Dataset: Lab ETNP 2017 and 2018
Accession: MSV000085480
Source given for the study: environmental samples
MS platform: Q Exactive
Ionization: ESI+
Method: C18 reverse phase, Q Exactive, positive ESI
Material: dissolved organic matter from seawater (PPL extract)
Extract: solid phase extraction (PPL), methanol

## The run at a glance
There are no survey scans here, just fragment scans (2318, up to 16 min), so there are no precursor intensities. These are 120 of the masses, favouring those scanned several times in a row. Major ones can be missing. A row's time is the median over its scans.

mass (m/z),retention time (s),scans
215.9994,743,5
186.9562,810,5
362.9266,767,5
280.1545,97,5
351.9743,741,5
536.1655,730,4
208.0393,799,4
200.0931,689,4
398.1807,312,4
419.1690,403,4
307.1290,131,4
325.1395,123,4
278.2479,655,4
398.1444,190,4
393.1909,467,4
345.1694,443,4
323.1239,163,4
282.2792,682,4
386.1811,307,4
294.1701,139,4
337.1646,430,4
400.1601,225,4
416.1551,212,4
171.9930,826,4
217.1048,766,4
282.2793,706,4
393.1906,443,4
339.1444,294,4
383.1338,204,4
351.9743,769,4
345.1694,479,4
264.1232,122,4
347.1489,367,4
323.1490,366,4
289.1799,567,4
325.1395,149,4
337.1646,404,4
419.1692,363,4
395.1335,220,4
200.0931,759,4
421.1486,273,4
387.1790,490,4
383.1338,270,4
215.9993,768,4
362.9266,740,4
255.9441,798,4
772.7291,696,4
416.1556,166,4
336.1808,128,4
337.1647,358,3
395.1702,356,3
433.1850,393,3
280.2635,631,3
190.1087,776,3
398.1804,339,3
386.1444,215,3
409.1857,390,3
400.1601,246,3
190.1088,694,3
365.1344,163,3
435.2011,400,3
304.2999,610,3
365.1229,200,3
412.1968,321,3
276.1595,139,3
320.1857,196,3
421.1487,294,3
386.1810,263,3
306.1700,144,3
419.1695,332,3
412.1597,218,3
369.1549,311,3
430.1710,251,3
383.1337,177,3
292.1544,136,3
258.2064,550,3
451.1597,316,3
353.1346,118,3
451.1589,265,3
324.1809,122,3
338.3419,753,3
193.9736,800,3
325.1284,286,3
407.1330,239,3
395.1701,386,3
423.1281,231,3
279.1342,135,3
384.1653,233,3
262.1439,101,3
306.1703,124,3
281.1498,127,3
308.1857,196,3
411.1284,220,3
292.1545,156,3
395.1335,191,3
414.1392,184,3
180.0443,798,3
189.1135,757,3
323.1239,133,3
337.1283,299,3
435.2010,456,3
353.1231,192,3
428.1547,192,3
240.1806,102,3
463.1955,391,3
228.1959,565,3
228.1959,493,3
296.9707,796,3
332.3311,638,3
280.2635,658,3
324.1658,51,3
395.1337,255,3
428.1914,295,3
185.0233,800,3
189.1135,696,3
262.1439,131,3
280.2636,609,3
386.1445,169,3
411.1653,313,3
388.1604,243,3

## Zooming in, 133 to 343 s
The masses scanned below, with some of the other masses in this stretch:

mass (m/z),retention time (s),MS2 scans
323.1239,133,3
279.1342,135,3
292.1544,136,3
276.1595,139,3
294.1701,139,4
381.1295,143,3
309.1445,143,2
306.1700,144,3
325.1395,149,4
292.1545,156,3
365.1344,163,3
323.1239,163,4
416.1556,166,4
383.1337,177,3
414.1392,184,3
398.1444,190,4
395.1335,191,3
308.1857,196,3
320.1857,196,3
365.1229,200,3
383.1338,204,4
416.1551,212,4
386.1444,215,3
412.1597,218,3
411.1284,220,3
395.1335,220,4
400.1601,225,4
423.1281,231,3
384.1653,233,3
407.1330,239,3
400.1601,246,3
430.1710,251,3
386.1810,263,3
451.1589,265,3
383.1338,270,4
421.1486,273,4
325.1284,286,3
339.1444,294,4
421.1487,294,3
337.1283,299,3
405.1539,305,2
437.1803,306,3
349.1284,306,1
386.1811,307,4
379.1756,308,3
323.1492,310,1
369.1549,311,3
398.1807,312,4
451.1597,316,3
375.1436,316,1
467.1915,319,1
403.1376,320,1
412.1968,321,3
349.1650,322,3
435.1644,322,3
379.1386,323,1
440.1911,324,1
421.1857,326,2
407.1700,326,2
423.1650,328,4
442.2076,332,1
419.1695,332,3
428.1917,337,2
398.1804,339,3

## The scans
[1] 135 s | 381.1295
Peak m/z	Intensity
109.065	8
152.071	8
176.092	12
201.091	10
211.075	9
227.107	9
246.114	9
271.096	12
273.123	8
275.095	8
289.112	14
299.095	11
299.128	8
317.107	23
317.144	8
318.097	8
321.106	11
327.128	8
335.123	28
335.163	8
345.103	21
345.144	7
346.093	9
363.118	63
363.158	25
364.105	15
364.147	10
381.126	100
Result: Losses from the precursor: H2O + NH3 to 346.093, CH2O2 to 335.123. Small ions: 152.071 C8H10NO2+, 109.065 C7H9O+.

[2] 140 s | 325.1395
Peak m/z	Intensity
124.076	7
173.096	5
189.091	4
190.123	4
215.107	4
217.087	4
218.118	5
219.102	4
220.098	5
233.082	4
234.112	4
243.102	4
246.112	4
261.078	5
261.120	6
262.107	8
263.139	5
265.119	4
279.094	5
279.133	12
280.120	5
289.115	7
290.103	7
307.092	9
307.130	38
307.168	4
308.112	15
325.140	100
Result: The ion is C15H21N2O6+. (p = 0.99).
Fragment ions:
  124.076 = C7H10NO+
  173.096 = C12H13O+
  189.091 = C12H13O2+
  190.123 = C12H16NO+
  215.107 = C14H15O2+
  217.087 = C13H13O3+
  218.118 = C13H16NO2+
  219.102 = C13H15O3+
  220.098 = C12H14NO3+
  233.082 = C13H13O4+ (loss of C2H8N2O2)
  234.112 = C13H16NO3+ (loss of C2H5NO3)
  246.112 = C14H16NO3+ (loss of CH5NO3)
  262.107 = C14H16NO4+ (loss of CH5NO2)
  263.139 = C14H19N2O3+ (loss of CH2O3)
  265.119 = C13H17N2O4+ (loss of C2H4O2)
  290.103 = C15H16NO5+ (loss of H2O + NH3)
  307.130 = C15H19N2O5+ (loss of H2O)
  308.112 = C15H18NO6+ (loss of NH3)
  325.140 = C15H21N2O6+ precursor

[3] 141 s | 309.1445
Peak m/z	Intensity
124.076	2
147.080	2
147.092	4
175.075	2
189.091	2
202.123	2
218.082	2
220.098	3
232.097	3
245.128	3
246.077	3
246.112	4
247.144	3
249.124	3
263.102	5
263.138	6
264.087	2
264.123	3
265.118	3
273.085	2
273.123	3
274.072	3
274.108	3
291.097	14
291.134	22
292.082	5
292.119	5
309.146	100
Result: The ion is C15H21N2O5+. (p = 0.99).
Fragment ions:
  124.076 = C7H10NO+
  147.080 = C10H11O+
  147.092 = C9H11N2+
  175.075 = C11H11O2+
  189.091 = C12H13O2+
  202.123 = C13H16NO+
  218.082 = C12H12NO3+ (loss of C3H9NO2)
  220.098 = C12H14NO3+ (loss of C3H7NO2)
  232.097 = C13H14NO3+ (loss of C2H7NO2)
  245.128 = C14H17N2O2+ (loss of CH2O2 + H2O)
  246.077 = C13H12NO4+
  246.112 = C14H16NO3+ (loss of CH5NO2)
  247.144 = C14H19N2O2+ (loss of CH2O3)
  249.124 = C13H17N2O3+ (loss of C2H4O2)
  264.087 = C13H14NO5+ (loss of C2H7N)
  264.123 = C14H18NO4+ (loss of CH3NO)
  265.118 = C13H17N2O4+ (loss of C2H4O)
  273.123 = C15H17N2O3+ (loss of 2 H2O)
  274.108 = C15H16NO4+ (loss of H2O + NH3)
  291.134 = C15H19N2O4+ (loss of H2O)
  292.119 = C15H18NO5+ (loss of NH3)
  309.146 = C15H21N2O5+ precursor

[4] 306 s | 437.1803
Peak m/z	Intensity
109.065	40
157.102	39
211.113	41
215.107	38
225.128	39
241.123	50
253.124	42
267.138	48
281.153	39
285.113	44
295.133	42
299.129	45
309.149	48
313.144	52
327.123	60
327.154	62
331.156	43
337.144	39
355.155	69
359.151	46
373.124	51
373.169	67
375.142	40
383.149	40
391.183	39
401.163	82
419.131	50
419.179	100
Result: Ion C22H29O9+, likely [M+H]+ of C22H28O9; structure open. (p = 0.86).
Fragment ions:
  109.065 = C7H9O+
  157.102 = C12H13+
  211.113 = C15H15O+
  215.107 = C14H15O2+
  225.128 = C16H17O+
  241.123 = C16H17O2+
  253.124 = C17H17O2+
  267.138 = C18H19O2+
  281.153 = C19H21O2+
  285.113 = C17H17O4+
  295.133 = C19H19O3+
  299.129 = C18H19O4+
  309.149 = C20H21O3+
  313.144 = C19H21O4+
  327.123 = C19H19O5+
  337.144 = C21H21O4+
  355.155 = C21H23O5+
  383.149 = C22H23O6+ (loss of 3 H2O)

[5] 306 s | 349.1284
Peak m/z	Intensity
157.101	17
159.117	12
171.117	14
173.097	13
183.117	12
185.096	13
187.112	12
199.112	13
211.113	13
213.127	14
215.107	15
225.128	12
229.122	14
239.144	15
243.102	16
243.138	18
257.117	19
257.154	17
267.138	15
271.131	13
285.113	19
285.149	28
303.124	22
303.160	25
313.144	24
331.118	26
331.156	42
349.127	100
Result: Ion C18H21O7+, likely [M+H]+ of C18H20O7; structure open. (p = 0.80).
Fragment ions:
  157.101 = C12H13+
  159.117 = C12H15+
  171.117 = C13H15+
  173.097 = C12H13O+
  183.117 = C14H15+
  185.096 = C13H13O+
  187.112 = C13H15O+
  199.112 = C14H15O+
  211.113 = C15H15O+
  213.127 = C15H17O+
  215.107 = C14H15O2+
  225.128 = C16H17O+
  229.122 = C15H17O2+
  243.102 = C15H15O3+
  243.138 = C16H19O2+
  257.117 = C16H17O3+ (loss of C2H4O4)
  285.113 = C17H17O4+ (loss of CH2O2 + H2O)
  303.124 = C17H19O5+ (loss of CH2O2)
  331.118 = C18H19O6+ (loss of H2O)
  349.127 = C18H21O7+ precursor

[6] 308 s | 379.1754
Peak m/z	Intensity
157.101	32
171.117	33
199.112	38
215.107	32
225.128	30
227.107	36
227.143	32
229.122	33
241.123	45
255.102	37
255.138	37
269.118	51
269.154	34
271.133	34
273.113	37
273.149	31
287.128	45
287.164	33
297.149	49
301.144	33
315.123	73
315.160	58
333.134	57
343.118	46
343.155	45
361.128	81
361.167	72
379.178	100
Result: Ion C20H27O7+, likely [M+H]+ of C20H26O7; structure open. (p = 0.92).
Fragment ions:
  157.101 = C12H13+
  171.117 = C13H15+
  199.112 = C14H15O+
  215.107 = C14H15O2+
  225.128 = C16H17O+
  227.107 = C15H15O2+
  227.143 = C16H19O+
  229.122 = C15H17O2+
  241.123 = C16H17O2+
  255.138 = C17H19O2+
  269.118 = C17H17O3+
  269.154 = C18H21O2+
  271.133 = C17H19O3+
  273.113 = C16H17O4+
  273.149 = C17H21O3+
  287.128 = C17H19O4+ (loss of C3H8O3)
  287.164 = C18H23O3+ (loss of C2H4O4)
  297.149 = C19H21O3+
  301.144 = C18H21O4+ (loss of C2H6O3)
  315.123 = C18H19O5+
  315.160 = C19H23O4+ (loss of CH2O2 + H2O)
  333.134 = C18H21O6+ (loss of C2H6O)
  343.155 = C20H23O5+ (loss of 2 H2O)
  379.178 = C20H27O7+ precursor

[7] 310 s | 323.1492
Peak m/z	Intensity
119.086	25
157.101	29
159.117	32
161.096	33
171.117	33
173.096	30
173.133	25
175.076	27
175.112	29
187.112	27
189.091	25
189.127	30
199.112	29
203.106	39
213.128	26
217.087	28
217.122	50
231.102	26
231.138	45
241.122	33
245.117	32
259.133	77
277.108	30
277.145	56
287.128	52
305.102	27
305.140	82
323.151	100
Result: Ion C17H23O6+, likely [M+H]+ of C17H22O6; structure open. (p = 0.87).
Fragment ions:
  119.086 = C9H11+
  157.101 = C12H13+
  159.117 = C12H15+
  161.096 = C11H13O+
  171.117 = C13H15+
  173.096 = C12H13O+
  173.133 = C13H17+
  175.076 = C11H11O2+
  175.112 = C12H15O+
  187.112 = C13H15O+
  189.091 = C12H13O2+
  189.127 = C13H17O+
  199.112 = C14H15O+
  203.106 = C13H15O2+
  213.128 = C15H17O+
  217.087 = C13H13O3+
  217.122 = C14H17O2+
  231.102 = C14H15O3+ (loss of C3H8O3)
  231.138 = C15H19O2+ (loss of C2H4O4)
  241.122 = C16H17O2+
  245.117 = C15H17O3+ (loss of C2H6O3)
  259.133 = C16H19O3+ (loss of CH2O2 + H2O)
  277.108 = C15H17O5+ (loss of C2H6O)
  277.145 = C16H21O4+ (loss of CH2O2)
  287.128 = C17H19O4+ (loss of 2 H2O)
  323.151 = C17H23O6+ precursor

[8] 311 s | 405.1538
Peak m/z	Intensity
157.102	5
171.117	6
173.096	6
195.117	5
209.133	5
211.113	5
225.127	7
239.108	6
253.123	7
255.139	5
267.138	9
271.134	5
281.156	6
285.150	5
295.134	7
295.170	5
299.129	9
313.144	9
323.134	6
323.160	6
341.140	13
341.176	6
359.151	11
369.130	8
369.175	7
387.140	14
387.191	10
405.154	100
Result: Probably not a sample metabolite as such: calcium adduct ion, CaC15H29N2O8+. (p = 0.69)

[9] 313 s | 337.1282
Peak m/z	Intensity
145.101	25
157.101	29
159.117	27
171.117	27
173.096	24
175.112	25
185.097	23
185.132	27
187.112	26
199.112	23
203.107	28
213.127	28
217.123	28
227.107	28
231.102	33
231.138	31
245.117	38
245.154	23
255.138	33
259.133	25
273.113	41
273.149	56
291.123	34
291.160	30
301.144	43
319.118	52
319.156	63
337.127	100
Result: The ion is C17H21O7+. (p = 0.98).
Fragment ions:
  145.101 = C11H13+
  157.101 = C12H13+
  159.117 = C12H15+
  171.117 = C13H15+
  173.096 = C12H13O+
  175.112 = C12H15O+
  185.097 = C13H13O+
  185.132 = C14H17+
  187.112 = C13H15O+
  199.112 = C14H15O+
  203.107 = C13H15O2+
  213.127 = C15H17O+
  217.123 = C14H17O2+
  227.107 = C15H15O2+
  231.102 = C14H15O3+
  231.138 = C15H19O2+
  245.117 = C15H17O3+ (loss of C2H4O4)
  259.133 = C16H19O3+ (loss of CH2O4)
  273.113 = C16H17O4+ (loss of CH2O2 + H2O)
  291.123 = C16H19O5+ (loss of CH2O2)
  319.118 = C17H19O6+ (loss of H2O)
  337.127 = C17H21O7+ precursor

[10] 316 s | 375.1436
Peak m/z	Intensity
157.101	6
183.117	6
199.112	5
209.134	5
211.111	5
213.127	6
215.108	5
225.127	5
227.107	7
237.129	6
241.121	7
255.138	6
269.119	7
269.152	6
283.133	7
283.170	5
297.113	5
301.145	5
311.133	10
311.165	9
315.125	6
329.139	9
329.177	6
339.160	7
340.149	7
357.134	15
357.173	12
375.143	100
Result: Ion C20H23O7+, likely [M+H]+ of C20H22O7; structure open. This scan alone may not settle the call. (p = 0.87).
Fragment ions:
  157.101 = C12H13+
  183.117 = C14H15+
  199.112 = C14H15O+
  209.134 = C16H17+
  211.111 = C15H15O+
  213.127 = C15H17O+
  215.108 = C14H15O2+
  225.127 = C16H17O+
  227.107 = C15H15O2+
  255.138 = C17H19O2+
  283.133 = C18H19O3+ (loss of C2H4O4)
  329.139 = C19H21O5+ (loss of CH2O2)
  357.134 = C20H21O6+ (loss of H2O)
  375.143 = C20H23O7+ precursor

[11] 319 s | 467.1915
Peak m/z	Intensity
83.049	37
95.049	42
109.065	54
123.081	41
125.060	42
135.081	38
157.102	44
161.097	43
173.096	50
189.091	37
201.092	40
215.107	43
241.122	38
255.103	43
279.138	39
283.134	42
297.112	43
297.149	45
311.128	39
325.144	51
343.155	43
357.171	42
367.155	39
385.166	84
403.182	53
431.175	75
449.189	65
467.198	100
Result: Best ion formula, uncertain: C23H31O10+. (p = 0.61).
Fragment ions:
  83.049 = C5H7O+
  95.049 = C6H7O+
  109.065 = C7H9O+
  123.081 = C8H11O+
  125.060 = C7H9O2+
  135.081 = C9H11O+
  157.102 = C12H13+
  161.097 = C11H13O+
  173.096 = C12H13O+
  189.091 = C12H13O2+
  201.092 = C13H13O2+
  215.107 = C14H15O2+
  241.122 = C16H17O2+
  283.134 = C18H19O3+
  297.149 = C19H21O3+
  325.144 = C20H21O4+
  343.155 = C20H23O5+
  367.155 = C22H23O5+

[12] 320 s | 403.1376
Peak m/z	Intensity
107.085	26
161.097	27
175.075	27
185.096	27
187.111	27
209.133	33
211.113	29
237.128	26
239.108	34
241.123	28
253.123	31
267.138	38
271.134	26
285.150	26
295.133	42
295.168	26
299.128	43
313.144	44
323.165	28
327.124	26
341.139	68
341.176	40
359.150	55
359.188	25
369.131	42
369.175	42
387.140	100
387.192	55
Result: Small ions: 107.085 C8H11+.

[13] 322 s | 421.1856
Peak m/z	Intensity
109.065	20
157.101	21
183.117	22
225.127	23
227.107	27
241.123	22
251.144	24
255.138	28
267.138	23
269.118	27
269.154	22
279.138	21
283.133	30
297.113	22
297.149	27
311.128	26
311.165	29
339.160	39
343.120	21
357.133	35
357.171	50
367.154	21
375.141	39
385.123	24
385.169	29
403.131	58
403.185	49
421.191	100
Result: Ion C22H29O8+, likely [M+H]+ of C22H28O8; structure open. (p = 0.89).
Fragment ions:
  109.065 = C7H9O+
  157.101 = C12H13+
  183.117 = C14H15+
  225.127 = C16H17O+
  227.107 = C15H15O2+
  241.123 = C16H17O2+
  251.144 = C18H19O+
  255.138 = C17H19O2+
  267.138 = C18H19O2+
  269.118 = C17H17O3+
  269.154 = C18H21O2+
  279.138 = C19H19O2+
  283.133 = C18H19O3+
  297.149 = C19H21O3+
  311.128 = C19H19O4+
  311.165 = C20H23O3+
  339.160 = C21H23O4+
  357.133 = C20H21O6+
  357.171 = C21H25O5+ (loss of CH2O2 + H2O)
  367.154 = C22H23O5+ (loss of 3 H2O)

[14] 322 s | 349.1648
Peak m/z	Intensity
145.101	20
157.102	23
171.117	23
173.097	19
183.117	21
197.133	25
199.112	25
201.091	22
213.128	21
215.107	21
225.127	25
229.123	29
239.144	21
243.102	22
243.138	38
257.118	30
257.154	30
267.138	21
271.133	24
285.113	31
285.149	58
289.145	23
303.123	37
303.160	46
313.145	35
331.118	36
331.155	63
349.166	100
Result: Ion C19H25O6+, likely [M+H]+ of C19H24O6; structure open. (p = 0.91).
Fragment ions:
  145.101 = C11H13+
  157.102 = C12H13+
  171.117 = C13H15+
  173.097 = C12H13O+
  183.117 = C14H15+
  197.133 = C15H17+
  199.112 = C14H15O+
  201.091 = C13H13O2+
  213.128 = C15H17O+
  215.107 = C14H15O2+
  225.127 = C16H17O+
  229.123 = C15H17O2+
  239.144 = C17H19O+
  243.102 = C15H15O3+
  243.138 = C16H19O2+
  257.118 = C16H17O3+ (loss of C3H8O3)
  257.154 = C17H21O2+ (loss of C2H4O4)
  267.138 = C18H19O2+
  271.133 = C17H19O3+ (loss of C2H6O3)
  285.113 = C17H17O4+
  285.149 = C18H21O3+ (loss of CH2O2 + H2O)
  289.145 = C17H21O4+ (loss of C2H4O2)
  303.123 = C17H19O5+ (loss of C2H6O)
  303.160 = C18H23O4+ (loss of CH2O2)
  313.145 = C19H21O4+ (loss of 2 H2O)
  349.166 = C19H25O6+ precursor

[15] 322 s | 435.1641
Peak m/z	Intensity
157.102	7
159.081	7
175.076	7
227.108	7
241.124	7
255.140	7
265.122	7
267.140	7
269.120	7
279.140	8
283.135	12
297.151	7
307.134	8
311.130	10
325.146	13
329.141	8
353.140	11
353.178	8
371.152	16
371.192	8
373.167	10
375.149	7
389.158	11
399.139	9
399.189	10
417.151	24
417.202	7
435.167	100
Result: The ion is C22H27O9+. This scan alone may not settle the call.

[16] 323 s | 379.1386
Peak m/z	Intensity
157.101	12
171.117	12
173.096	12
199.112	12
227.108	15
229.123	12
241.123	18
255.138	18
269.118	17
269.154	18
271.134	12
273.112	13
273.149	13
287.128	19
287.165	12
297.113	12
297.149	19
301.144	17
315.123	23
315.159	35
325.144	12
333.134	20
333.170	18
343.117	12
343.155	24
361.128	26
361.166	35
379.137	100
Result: The ion is C19H23O8+. (p = 0.98).
Fragment ions:
  157.101 = C12H13+
  171.117 = C13H15+
  173.096 = C12H13O+
  199.112 = C14H15O+
  227.108 = C15H15O2+
  229.123 = C15H17O2+
  241.123 = C16H17O2+
  255.138 = C17H19O2+
  269.118 = C17H17O3+
  271.134 = C17H19O3+
  273.112 = C16H17O4+
  273.149 = C17H21O3+
  287.128 = C17H19O4+ (loss of C2H4O4)
  297.113 = C18H17O4+
  301.144 = C18H21O4+ (loss of CH2O4)
  315.123 = C18H19O5+ (loss of CH2O2 + H2O)
  333.134 = C18H21O6+ (loss of CH2O2)
  343.117 = C19H19O6+ (loss of 2 H2O)
  361.128 = C19H21O7+ (loss of H2O)
  379.137 = C19H23O8+ precursor

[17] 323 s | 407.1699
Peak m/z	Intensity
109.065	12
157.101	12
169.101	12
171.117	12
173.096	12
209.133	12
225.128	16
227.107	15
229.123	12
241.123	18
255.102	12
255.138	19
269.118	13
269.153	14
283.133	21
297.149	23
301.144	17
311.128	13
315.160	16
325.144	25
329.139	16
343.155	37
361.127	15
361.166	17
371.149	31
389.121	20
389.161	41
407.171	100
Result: Ion C21H27O8+, likely [M+H]+ of C21H26O8; structure open. (p = 0.87).
Fragment ions:
  109.065 = C7H9O+
  157.101 = C12H13+
  169.101 = C13H13+
  171.117 = C13H15+
  173.096 = C12H13O+
  209.133 = C16H17+
  225.128 = C16H17O+
  227.107 = C15H15O2+
  229.123 = C15H17O2+
  241.123 = C16H17O2+
  255.102 = C16H15O3+
  255.138 = C17H19O2+
  269.118 = C17H17O3+
  283.133 = C18H19O3+
  297.149 = C19H21O3+
  301.144 = C18H21O4+
  311.128 = C19H19O4+
  315.160 = C19H23O4+ (loss of C2H4O4)
  325.144 = C20H21O4+
  329.139 = C19H21O5+ (loss of C2H6O3)
  343.155 = C20H23O5+ (loss of CH2O2 + H2O)
  361.127 = C19H21O7+ (loss of C2H6O)
  361.166 = C20H25O6+ (loss of CH2O2)
  371.149 = C21H23O6+ (loss of 2 H2O)
  407.171 = C21H27O8+ precursor

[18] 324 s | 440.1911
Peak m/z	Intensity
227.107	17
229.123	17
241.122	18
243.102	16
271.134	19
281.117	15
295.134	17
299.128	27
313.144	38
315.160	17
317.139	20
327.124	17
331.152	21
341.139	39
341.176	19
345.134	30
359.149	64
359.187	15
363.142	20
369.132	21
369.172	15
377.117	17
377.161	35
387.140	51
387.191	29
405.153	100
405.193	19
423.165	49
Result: Ion C21H30NO9+, likely [M+NH4]+ of C21H26O9; structure open. (p = 0.96).
Fragment ions:
  227.107 = C15H15O2+
  229.123 = C15H17O2+
  241.122 = C16H17O2+
  243.102 = C15H15O3+
  271.134 = C17H19O3+
  281.117 = C18H17O3+
  295.134 = C19H19O3+
  299.128 = C18H19O4+
  313.144 = C19H21O4+
  315.160 = C19H23O4+
  317.139 = C18H21O5+
  327.124 = C19H19O5+
  341.139 = C20H21O5+
  345.134 = C19H21O6+
  359.149 = C20H23O6+
  423.165 = C21H27O9+ (loss of NH3)

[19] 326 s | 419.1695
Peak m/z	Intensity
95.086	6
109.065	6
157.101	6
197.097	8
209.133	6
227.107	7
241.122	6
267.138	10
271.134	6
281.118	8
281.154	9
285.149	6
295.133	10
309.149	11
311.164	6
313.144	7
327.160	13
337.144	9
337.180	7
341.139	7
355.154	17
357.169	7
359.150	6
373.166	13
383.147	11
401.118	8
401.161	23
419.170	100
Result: The ion is C22H27O8+. This scan alone may not settle the call. (p = 0.94).
Fragment ions:
  95.086 = C7H11+
  109.065 = C7H9O+
  157.101 = C12H13+
  197.097 = C14H13O+
  209.133 = C16H17+
  227.107 = C15H15O2+
  241.122 = C16H17O2+
  267.138 = C18H19O2+
  271.134 = C17H19O3+
  281.118 = C18H17O3+
  281.154 = C19H21O2+
  285.149 = C18H21O3+
  295.133 = C19H19O3+
  309.149 = C20H21O3+
  311.164 = C20H23O3+
  313.144 = C19H21O4+
  327.160 = C20H23O4+ (loss of C2H4O4)
  337.144 = C21H21O4+
  341.139 = C20H21O5+ (loss of C2H6O3)
  355.154 = C21H23O5+ (loss of CH2O2 + H2O)
  357.169 = C21H25O5+ (loss of CH2O3)
  359.150 = C20H23O6+ (loss of C2H4O2)
  401.161 = C22H25O7+ (loss of H2O)
  419.170 = C22H27O8+ precursor

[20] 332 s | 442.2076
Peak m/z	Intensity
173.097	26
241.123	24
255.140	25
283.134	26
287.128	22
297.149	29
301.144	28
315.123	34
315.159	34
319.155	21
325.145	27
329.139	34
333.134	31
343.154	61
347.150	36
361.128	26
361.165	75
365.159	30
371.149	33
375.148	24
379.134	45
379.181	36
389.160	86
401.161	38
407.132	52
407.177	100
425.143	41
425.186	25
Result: Ion C21H32NO9+, likely [M+NH4]+ of C21H28O9; structure open. (p = 0.97).
Fragment ions:
  173.097 = C12H13O+
  241.123 = C16H17O2+
  283.134 = C18H19O3+
  297.149 = C19H21O3+
  301.144 = C18H21O4+
  315.123 = C18H19O5+
  315.159 = C19H23O4+
  319.155 = C18H23O5+
  325.145 = C20H21O4+
  329.139 = C19H21O5+
  333.134 = C18H21O6+
  343.154 = C20H23O5+
  347.150 = C19H23O6+
  361.128 = C19H21O7+
  361.165 = C20H25O6+
  365.159 = C19H25O7+ (loss of C2H7NO2)
  371.149 = C21H23O6+
  389.160 = C21H25O7+ (loss of 2 H2O + NH3)

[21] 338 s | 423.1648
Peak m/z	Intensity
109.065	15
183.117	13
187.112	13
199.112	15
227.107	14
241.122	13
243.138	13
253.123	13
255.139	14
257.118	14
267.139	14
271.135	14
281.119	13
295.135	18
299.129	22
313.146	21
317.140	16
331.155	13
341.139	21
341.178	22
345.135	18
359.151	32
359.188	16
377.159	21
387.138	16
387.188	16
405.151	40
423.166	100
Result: Ion C21H27O9+, likely [M+H]+ of C21H26O9; structure open. (p = 0.85). Class: Prenol lipids.
Fragment ions:
  109.065 = C7H9O+
  183.117 = C14H15+
  187.112 = C13H15O+
  199.112 = C14H15O+
  227.107 = C15H15O2+
  241.122 = C16H17O2+
  243.138 = C16H19O2+
  253.123 = C17H17O2+
  255.139 = C17H19O2+
  257.118 = C16H17O3+
  299.129 = C18H19O4+
  331.155 = C19H23O5+ (loss of C2H4O4)
  341.139 = C20H21O5+
  377.159 = C20H25O7+ (loss of CH2O2)
  423.166 = C21H27O9+ precursor

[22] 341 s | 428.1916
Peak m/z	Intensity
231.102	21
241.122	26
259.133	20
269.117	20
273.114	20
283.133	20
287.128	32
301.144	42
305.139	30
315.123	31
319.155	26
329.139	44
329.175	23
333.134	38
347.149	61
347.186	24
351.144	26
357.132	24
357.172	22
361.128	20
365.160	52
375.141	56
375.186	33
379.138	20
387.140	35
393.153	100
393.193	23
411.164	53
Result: Ion C20H30NO9+, likely [M+NH4]+ of C20H26O9; structure open. (p = 0.97).
Fragment ions:
  231.102 = C14H15O3+
  259.133 = C16H19O3+
  269.117 = C17H17O3+
  283.133 = C18H19O3+
  287.128 = C17H19O4+
  301.144 = C18H21O4+
  305.139 = C17H21O5+
  315.123 = C18H19O5+
  319.155 = C18H23O5+
  329.139 = C19H21O5+
  333.134 = C18H21O6+
  347.149 = C19H23O6+
  351.144 = C18H23O7+ (loss of C2H7NO2)
  361.128 = C19H21O7+
  365.160 = C19H25O7+ (loss of CH5NO2)
  411.164 = C20H27O9+ (loss of NH3)

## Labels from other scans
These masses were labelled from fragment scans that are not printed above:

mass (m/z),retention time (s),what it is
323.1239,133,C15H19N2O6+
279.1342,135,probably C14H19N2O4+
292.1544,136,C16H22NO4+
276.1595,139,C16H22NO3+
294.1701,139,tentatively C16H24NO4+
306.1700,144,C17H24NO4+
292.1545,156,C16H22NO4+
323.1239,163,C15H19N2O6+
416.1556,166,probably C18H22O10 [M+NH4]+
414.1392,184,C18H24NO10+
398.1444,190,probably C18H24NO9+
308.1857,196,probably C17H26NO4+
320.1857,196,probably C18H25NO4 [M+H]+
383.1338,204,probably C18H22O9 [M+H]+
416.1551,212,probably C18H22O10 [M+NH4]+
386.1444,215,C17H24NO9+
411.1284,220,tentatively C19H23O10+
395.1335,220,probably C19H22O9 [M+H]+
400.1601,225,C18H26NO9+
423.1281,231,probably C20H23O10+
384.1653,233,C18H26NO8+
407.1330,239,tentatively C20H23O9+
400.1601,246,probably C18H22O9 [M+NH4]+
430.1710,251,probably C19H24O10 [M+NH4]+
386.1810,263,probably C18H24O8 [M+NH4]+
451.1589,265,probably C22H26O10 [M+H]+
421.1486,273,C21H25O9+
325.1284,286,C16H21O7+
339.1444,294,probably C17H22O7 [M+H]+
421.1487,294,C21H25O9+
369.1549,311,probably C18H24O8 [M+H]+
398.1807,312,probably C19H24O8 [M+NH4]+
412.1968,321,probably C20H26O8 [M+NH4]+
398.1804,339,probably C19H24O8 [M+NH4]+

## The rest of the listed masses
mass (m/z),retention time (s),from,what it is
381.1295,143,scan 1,unassigned
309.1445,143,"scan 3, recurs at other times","C15H21N2O5+ (perhaps background, or a peak's tail)"
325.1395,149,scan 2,C15H21N2O6+
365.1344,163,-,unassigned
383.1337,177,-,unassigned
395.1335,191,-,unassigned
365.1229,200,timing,probably [M+H-H2O]+ of the molecule that gives 383.1338 (C18H22O9)
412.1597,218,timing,probably [M+NH4]+ of the molecule that gives 395.1335 (C19H22O9)
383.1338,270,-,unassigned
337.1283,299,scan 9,C17H21O7+
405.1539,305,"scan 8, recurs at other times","probably a calcium adduct ion (perhaps background, or a peak's tail)"
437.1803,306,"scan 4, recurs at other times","probably C22H28O9 [M+H]+ (perhaps background, or a peak's tail)"
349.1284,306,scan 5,probably C18H20O7 [M+H]+
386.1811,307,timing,probably [M+NH4]+ of the molecule that gives 369.1549 (C18H24O8)
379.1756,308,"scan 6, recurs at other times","probably C20H26O7 [M+H]+ (perhaps background, or a peak's tail)"
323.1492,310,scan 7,probably C17H22O6 [M+H]+
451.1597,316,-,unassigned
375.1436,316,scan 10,probably C20H22O7 [M+H]+
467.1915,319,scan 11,tentatively C23H31O10+
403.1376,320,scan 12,unassigned
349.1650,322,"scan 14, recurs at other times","probably C19H24O6 [M+H]+ (perhaps background, or a peak's tail)"
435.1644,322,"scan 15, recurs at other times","probably C22H27O9+ (perhaps background, or a peak's tail)"
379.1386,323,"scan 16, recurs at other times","C19H23O8+ (perhaps background, or a peak's tail)"
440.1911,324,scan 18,probably C21H26O9 [M+NH4]+
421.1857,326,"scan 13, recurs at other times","probably C22H28O8 [M+H]+ (perhaps background, or a peak's tail)"
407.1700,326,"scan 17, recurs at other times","probably C21H26O8 [M+H]+ (perhaps background, or a peak's tail)"
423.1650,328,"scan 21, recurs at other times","probably C21H26O9 [M+H]+ (perhaps background, or a peak's tail)"
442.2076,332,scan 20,probably C21H28O9 [M+NH4]+
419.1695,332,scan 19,probably C22H27O8+
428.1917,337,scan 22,probably C20H26O9 [M+NH4]+

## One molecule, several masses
- At 204 s, 2 masses probably come from one molecule, C18H22O9: 383.1338 [M+H]+ and 365.1229 [M+H-H2O]+.
- At 220 s, 2 masses probably come from one molecule, C19H22O9: 395.1335 [M+H]+ and 412.1597 [M+NH4]+.
- At 311 s, 2 masses probably come from one molecule, C18H24O8: 369.1549 [M+H]+ and 386.1811 [M+NH4]+.